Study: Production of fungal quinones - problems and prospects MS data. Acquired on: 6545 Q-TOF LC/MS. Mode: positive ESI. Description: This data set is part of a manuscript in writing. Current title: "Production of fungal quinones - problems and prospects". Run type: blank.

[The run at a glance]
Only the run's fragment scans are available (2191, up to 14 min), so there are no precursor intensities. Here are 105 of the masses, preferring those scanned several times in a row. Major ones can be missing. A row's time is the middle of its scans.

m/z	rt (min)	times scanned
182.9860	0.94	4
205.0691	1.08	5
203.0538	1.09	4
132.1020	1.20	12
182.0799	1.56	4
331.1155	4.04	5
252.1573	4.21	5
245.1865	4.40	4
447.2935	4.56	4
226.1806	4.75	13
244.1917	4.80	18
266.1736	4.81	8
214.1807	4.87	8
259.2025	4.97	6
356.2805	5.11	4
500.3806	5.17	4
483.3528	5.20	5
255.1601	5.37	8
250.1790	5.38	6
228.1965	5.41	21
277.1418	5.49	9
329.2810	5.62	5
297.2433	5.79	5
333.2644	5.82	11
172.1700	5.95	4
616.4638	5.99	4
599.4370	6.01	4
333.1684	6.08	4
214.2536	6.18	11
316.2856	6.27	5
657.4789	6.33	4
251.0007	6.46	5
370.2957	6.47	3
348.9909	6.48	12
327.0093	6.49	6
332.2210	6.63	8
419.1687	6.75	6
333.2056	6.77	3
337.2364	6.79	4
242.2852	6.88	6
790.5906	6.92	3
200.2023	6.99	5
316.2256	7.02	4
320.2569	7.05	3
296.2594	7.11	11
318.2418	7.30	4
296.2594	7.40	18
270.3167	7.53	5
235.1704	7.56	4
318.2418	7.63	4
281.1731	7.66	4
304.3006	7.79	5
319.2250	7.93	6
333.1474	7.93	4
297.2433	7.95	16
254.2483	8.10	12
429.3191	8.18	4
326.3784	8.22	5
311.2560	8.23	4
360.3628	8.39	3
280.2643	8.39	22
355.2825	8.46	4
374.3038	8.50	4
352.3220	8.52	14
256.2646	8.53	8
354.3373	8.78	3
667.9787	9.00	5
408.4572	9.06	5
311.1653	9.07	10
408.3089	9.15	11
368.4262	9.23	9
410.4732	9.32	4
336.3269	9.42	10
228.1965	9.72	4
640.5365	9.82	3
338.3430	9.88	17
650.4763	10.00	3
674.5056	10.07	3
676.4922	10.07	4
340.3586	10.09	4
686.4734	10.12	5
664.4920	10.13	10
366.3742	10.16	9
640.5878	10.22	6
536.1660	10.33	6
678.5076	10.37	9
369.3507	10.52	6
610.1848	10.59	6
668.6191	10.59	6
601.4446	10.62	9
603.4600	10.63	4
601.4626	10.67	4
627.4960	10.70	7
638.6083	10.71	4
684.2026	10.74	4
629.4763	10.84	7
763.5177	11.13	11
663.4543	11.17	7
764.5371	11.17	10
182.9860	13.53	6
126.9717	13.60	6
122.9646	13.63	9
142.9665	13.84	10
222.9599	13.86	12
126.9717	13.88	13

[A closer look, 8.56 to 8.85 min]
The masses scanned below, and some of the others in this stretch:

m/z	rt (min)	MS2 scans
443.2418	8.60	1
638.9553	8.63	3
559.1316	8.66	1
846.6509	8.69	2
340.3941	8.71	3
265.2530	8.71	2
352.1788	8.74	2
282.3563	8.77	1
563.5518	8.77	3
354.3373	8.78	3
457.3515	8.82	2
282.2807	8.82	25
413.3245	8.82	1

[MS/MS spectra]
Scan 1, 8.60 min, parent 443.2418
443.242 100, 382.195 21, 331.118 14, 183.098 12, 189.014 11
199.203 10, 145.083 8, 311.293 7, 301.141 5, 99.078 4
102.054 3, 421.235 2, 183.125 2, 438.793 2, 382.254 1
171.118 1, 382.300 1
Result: Best ion formula, uncertain: C24H36NaO6+.

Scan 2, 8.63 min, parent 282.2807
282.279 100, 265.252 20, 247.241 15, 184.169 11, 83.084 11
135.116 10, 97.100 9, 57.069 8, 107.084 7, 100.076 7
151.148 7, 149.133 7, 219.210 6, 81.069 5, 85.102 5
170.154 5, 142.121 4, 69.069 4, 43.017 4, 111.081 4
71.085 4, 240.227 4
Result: Ion C18H36NO+, likely [M+H]+ of C18H35NO; structure open. Confidence 0.74.
Fragment ions:
- m/z 69.069 C5H9+
- m/z 71.085 C5H11+
- m/z 81.069 C6H9+
- m/z 85.102 C6H13+ (loss of C12H23NO)
- m/z 100.076 C5H10NO+ (loss of C13H26)
- m/z 135.116 C10H15+
- m/z 149.133 C11H17+
- m/z 151.148 C11H19+ (loss of C7H17NO)
- m/z 184.169 C11H22NO+ (loss of C7H14)
- m/z 219.210 C16H27+
- m/z 247.241 C18H31+ (loss of H2O + NH3)
- m/z 265.252 C18H33O+ (loss of NH3)
- m/z 282.279 C18H36NO+ (precursor)

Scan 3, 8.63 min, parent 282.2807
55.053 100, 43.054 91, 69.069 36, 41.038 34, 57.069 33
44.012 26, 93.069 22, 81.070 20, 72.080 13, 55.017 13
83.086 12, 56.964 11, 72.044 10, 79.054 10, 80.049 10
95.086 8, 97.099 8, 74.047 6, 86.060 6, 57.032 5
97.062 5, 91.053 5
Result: Ion C18H36NO+, likely [M+H]+ of C18H35NO; structure open. Confidence 0.95.
Fragment ions:
- m/z 41.038 C3H5+
- m/z 43.054 C3H7+
- m/z 44.012 CH2NO+
- m/z 55.017 C3H3O+
- m/z 55.053 C4H7+
- m/z 57.032 C3H5O+
- m/z 57.069 C4H9+
- m/z 69.069 C5H9+
- m/z 72.044 C3H6NO+
- m/z 72.080 C4H10N+
- m/z 79.054 C6H7+
- m/z 80.049 C5H6N+
- m/z 81.070 C6H9+
- m/z 83.086 C6H11+ (loss of C12H25NO)
- m/z 86.060 C4H8NO+ (loss of C14H28)
- m/z 93.069 C7H9+
- m/z 95.086 C7H11+ (loss of C11H25NO)

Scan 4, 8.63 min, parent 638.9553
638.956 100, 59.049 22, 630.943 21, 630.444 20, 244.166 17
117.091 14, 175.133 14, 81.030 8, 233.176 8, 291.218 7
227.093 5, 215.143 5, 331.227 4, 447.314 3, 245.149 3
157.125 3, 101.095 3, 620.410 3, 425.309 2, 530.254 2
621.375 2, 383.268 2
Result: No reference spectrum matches. Formula: undetermined. Low-mass fragments fit 117.091 C6H13O2+, 59.049 C3H7O+.

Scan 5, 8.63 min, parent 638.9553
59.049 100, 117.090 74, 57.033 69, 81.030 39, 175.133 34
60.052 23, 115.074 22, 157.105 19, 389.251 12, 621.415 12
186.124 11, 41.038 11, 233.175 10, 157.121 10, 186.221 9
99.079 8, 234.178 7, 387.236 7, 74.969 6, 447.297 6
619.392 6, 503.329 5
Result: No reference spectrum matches. Formula: undetermined. Low-mass fragments fit 59.049 C3H7O+, 57.033 C3H5O+, 41.038 C3H5+.

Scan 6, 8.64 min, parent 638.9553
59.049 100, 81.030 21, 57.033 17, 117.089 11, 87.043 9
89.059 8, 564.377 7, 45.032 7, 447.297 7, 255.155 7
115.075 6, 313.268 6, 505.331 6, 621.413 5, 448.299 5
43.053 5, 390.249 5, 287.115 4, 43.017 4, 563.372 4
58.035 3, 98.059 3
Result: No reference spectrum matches. Formula: undetermined. Low-mass fragments fit 115.075 C6H11O2+, 89.059 C4H9O2+, 87.043 C4H7O2+, 59.049 C3H7O+, 57.033 C3H5O+.

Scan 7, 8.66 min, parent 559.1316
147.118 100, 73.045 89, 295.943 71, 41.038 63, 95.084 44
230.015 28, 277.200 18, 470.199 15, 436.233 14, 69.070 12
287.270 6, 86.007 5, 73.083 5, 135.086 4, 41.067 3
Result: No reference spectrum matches. Formula: undetermined. Low-mass fragments fit 69.070 C5H9+, 41.038 C3H5+.

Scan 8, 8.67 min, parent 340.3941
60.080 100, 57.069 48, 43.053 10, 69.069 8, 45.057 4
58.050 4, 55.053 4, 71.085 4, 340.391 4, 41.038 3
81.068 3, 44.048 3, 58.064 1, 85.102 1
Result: Ion formula C23H50N+; adduct and structure open. Confidence 1.00. Likely class: Organonitrogen compounds.
Fragment ions:
- m/z 43.053 C3H7+
- m/z 55.053 C4H7+
- m/z 57.069 C4H9+
- m/z 60.080 C3H10N+
- m/z 69.069 C5H9+
- m/z 340.391 C23H50N+ (precursor)

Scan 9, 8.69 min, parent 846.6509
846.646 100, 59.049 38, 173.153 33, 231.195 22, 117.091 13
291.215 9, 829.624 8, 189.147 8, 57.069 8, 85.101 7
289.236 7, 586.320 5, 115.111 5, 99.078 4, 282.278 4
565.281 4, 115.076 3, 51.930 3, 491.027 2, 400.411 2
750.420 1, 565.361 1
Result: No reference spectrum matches. Formula: undetermined. Low-mass fragments fit 173.153 C10H21O2+, 117.091 C6H13O2+, 115.111 C7H15O+, 85.101 C6H13+, 59.049 C3H7O+, 57.069 C4H9+.

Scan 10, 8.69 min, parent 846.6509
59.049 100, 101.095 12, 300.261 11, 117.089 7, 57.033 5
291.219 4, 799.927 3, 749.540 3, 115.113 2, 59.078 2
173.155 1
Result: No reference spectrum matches. Formula: undetermined. Low-mass fragments fit 59.049 C3H7O+, 57.033 C3H5O+.

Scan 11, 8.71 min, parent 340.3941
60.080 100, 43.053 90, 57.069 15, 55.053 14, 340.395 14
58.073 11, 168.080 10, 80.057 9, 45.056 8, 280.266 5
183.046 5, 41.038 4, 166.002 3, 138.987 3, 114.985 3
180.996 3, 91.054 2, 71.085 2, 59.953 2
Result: Best ion formula, uncertain: C23H50N+. Confidence 0.89. Likely class: Organonitrogen compounds.
Fragment ions:
- m/z 43.053 C3H7+
- m/z 55.053 C4H7+
- m/z 57.069 C4H9+
- m/z 60.080 C3H10N+
- m/z 340.395 C23H50N+ (precursor)

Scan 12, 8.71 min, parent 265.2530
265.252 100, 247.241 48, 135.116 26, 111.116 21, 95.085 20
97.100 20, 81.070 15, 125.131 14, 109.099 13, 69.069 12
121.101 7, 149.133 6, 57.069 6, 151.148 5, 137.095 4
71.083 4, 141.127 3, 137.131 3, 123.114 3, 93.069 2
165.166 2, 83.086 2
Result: Ion formula C18H33O+; adduct and structure open. Confidence 1.00. Likely class: Fatty Acyls.
Fragment ions:
- m/z 57.069 C4H9+
- m/z 69.069 C5H9+ (loss of C13H24O)
- m/z 81.070 C6H9+ (loss of C12H24O)
- m/z 83.086 C6H11+ (loss of C12H22O)
- m/z 93.069 C7H9+ (loss of C11H24O)
- m/z 95.085 C7H11+ (loss of C11H22O)
- m/z 111.116 C8H15+ (loss of C10H18O)
- m/z 121.101 C9H13+ (loss of C9H20O)
- m/z 125.131 C9H17+ (loss of C9H16O)
- m/z 135.116 C10H15+ (loss of C8H18O)
- m/z 137.095 C9H13O+ (loss of C9H20)
- m/z 141.127 C9H17O+ (loss of C9H16)
- m/z 149.133 C11H17+ (loss of C7H16O)
- m/z 151.148 C11H19+ (loss of C7H14O)
- m/z 247.241 C18H31+ (loss of H2O)
- m/z 265.252 C18H33O+ (precursor)

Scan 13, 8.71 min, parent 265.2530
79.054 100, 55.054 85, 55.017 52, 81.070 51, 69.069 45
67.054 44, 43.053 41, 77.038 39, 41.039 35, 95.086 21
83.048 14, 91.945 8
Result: Ion C18H33O+, likely [M+H]+ of C18H32O; structure open. Confidence 0.71.
Fragment ions:
- m/z 41.039 C3H5+
- m/z 43.053 C3H7+
- m/z 55.017 C3H3O+
- m/z 55.054 C4H7+
- m/z 67.054 C5H7+ (loss of C13H26O)
- m/z 69.069 C5H9+ (loss of C13H24O)
- m/z 77.038 C6H5+
- m/z 79.054 C6H7+ (loss of C12H26O)
- m/z 81.070 C6H9+ (loss of C12H24O)
- m/z 83.048 C5H7O+ (loss of C13H26)
- m/z 95.086 C7H11+ (loss of C11H22O)

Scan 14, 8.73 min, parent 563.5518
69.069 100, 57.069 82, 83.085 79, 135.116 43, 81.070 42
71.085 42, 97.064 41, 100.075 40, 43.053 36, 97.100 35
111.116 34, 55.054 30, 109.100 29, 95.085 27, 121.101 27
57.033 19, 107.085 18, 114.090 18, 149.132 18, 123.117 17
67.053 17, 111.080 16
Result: Ion formula C36H71N2O2+; adduct and structure open. Confidence 1.00.
Fragment ions:
- m/z 43.053 C3H7+
- m/z 55.054 C4H7+
- m/z 57.033 C3H5O+
- m/z 57.069 C4H9+
- m/z 67.053 C5H7+
- m/z 69.069 C5H9+
- m/z 71.085 C5H11+
- m/z 81.070 C6H9+
- m/z 83.085 C6H11+
- m/z 95.085 C7H11+
- m/z 97.064 C6H9O+
- m/z 97.100 C7H13+
- m/z 100.075 C5H10NO+
- m/z 107.085 C8H11+
- m/z 109.100 C8H13+
- m/z 111.080 C7H11O+
- m/z 111.116 C8H15+
- m/z 114.090 C6H12NO+
- m/z 121.101 C9H13+
- m/z 123.117 C9H15+
- m/z 135.116 C10H15+
- m/z 149.132 C11H17+

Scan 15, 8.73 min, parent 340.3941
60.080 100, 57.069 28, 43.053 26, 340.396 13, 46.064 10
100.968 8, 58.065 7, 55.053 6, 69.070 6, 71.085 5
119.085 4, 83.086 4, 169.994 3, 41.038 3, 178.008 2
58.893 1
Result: Ion formula C23H50N+; adduct and structure open. Confidence 1.00. Likely class: Organonitrogen compounds.
Fragment ions:
- m/z 43.053 C3H7+
- m/z 46.064 C2H8N+
- m/z 55.053 C4H7+
- m/z 57.069 C4H9+
- m/z 58.065 C3H8N+
- m/z 60.080 C3H10N+
- m/z 69.070 C5H9+
- m/z 71.085 C5H11+
- m/z 340.396 C23H50N+ (precursor)

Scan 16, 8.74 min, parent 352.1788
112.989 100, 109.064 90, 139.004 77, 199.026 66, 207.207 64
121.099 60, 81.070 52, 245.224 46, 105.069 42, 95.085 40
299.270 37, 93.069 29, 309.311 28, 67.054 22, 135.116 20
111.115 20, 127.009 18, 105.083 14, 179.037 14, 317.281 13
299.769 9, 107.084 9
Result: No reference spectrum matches. Formula: undetermined. Low-mass fragments fit 135.116 C10H15+, 95.085 C7H11+, 81.070 C6H9+, 67.054 C5H7+.

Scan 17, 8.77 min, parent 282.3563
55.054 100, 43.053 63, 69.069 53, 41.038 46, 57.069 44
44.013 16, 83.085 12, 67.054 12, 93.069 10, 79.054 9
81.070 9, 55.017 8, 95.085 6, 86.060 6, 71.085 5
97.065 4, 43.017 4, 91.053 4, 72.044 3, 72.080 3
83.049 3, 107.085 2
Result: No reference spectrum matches. Formula: undetermined. Low-mass fragments fit 81.070 C6H9+, 79.054 C6H7+, 69.069 C5H9+, 67.054 C5H7+, 57.069 C4H9+, 55.054 C4H7+, 55.017 C3H3O+, 43.053 C3H7+, 41.038 C3H5+.

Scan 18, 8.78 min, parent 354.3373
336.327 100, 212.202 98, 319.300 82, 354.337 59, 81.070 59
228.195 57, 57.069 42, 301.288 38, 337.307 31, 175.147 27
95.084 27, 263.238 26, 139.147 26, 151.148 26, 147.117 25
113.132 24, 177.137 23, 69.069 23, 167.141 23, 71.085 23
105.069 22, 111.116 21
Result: Ion formula C22H44NO2+; adduct and structure open. Confidence 0.96.
Fragment ions:
- m/z 57.069 C4H9+
- m/z 69.069 C5H9+
- m/z 71.085 C5H11+
- m/z 81.070 C6H9+
- m/z 105.069 C8H9+
- m/z 111.116 C8H15+
- m/z 113.132 C8H17+
- m/z 139.147 C10H19+
- m/z 147.117 C11H15+
- m/z 151.148 C11H19+
- m/z 175.147 C13H19+
- m/z 228.195 C13H26NO2+ (loss of C9H18)
- m/z 301.288 C22H37+ (loss of 2 H2O + NH3)
- m/z 354.337 C22H44NO2+ (precursor)

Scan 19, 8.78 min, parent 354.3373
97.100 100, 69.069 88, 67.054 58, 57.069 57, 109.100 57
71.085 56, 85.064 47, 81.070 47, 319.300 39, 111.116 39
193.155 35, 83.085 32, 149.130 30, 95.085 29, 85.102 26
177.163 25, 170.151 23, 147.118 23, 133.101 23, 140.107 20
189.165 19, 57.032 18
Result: Best ion formula, uncertain: C22H44NO2+. Confidence 0.57.
Fragment ions:
- m/z 57.069 C4H9+
- m/z 67.054 C5H7+
- m/z 69.069 C5H9+
- m/z 71.085 C5H11+
- m/z 81.070 C6H9+
- m/z 83.085 C6H11+
- m/z 85.064 C5H9O+
- m/z 85.102 C6H13+
- m/z 95.085 C7H11+
- m/z 111.116 C8H15+
- m/z 133.101 C10H13+
- m/z 177.163 C13H21+
- m/z 319.300 C22H39O+ (loss of H2O + NH3)

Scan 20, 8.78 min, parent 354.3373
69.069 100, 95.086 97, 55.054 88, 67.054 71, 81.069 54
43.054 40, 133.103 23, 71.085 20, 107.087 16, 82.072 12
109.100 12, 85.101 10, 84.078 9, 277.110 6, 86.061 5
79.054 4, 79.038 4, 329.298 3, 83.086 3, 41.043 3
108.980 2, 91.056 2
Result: Ion formula C22H44NO2+; adduct and structure open. Confidence 0.99.
Fragment ions:
- m/z 43.054 C3H7+
- m/z 55.054 C4H7+
- m/z 67.054 C5H7+
- m/z 69.069 C5H9+
- m/z 71.085 C5H11+
- m/z 79.054 C6H7+
- m/z 81.069 C6H9+
- m/z 85.101 C6H13+
- m/z 95.086 C7H11+

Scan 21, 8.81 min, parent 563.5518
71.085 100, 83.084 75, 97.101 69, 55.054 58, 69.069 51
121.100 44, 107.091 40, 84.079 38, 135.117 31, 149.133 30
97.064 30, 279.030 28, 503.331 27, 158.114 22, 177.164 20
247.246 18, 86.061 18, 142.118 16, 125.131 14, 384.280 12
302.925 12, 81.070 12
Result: Ion formula C36H71N2O2+; adduct and structure open. This scan alone may not settle the call. Confidence 0.93.
Fragment ions:
- m/z 55.054 C4H7+
- m/z 69.069 C5H9+
- m/z 71.085 C5H11+
- m/z 81.070 C6H9+
- m/z 97.064 C6H9O+
- m/z 97.101 C7H13+
- m/z 121.100 C9H13+
- m/z 125.131 C9H17+
- m/z 135.117 C10H15+
- m/z 149.133 C11H17+

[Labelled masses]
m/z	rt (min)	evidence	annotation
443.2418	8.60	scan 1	tentatively C24H36NaO6+
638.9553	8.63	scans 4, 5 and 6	unknown
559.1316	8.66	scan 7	unknown
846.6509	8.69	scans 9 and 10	unknown
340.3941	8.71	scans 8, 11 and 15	C23H50N+
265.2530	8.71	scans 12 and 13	probably C18H32O [M+H]+
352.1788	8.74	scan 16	unknown
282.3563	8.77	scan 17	unknown
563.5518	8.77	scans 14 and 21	C36H71N2O2+
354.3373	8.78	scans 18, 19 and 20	C22H44NO2+
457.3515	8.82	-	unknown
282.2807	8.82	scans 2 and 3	probably C18H35NO [M+H]+
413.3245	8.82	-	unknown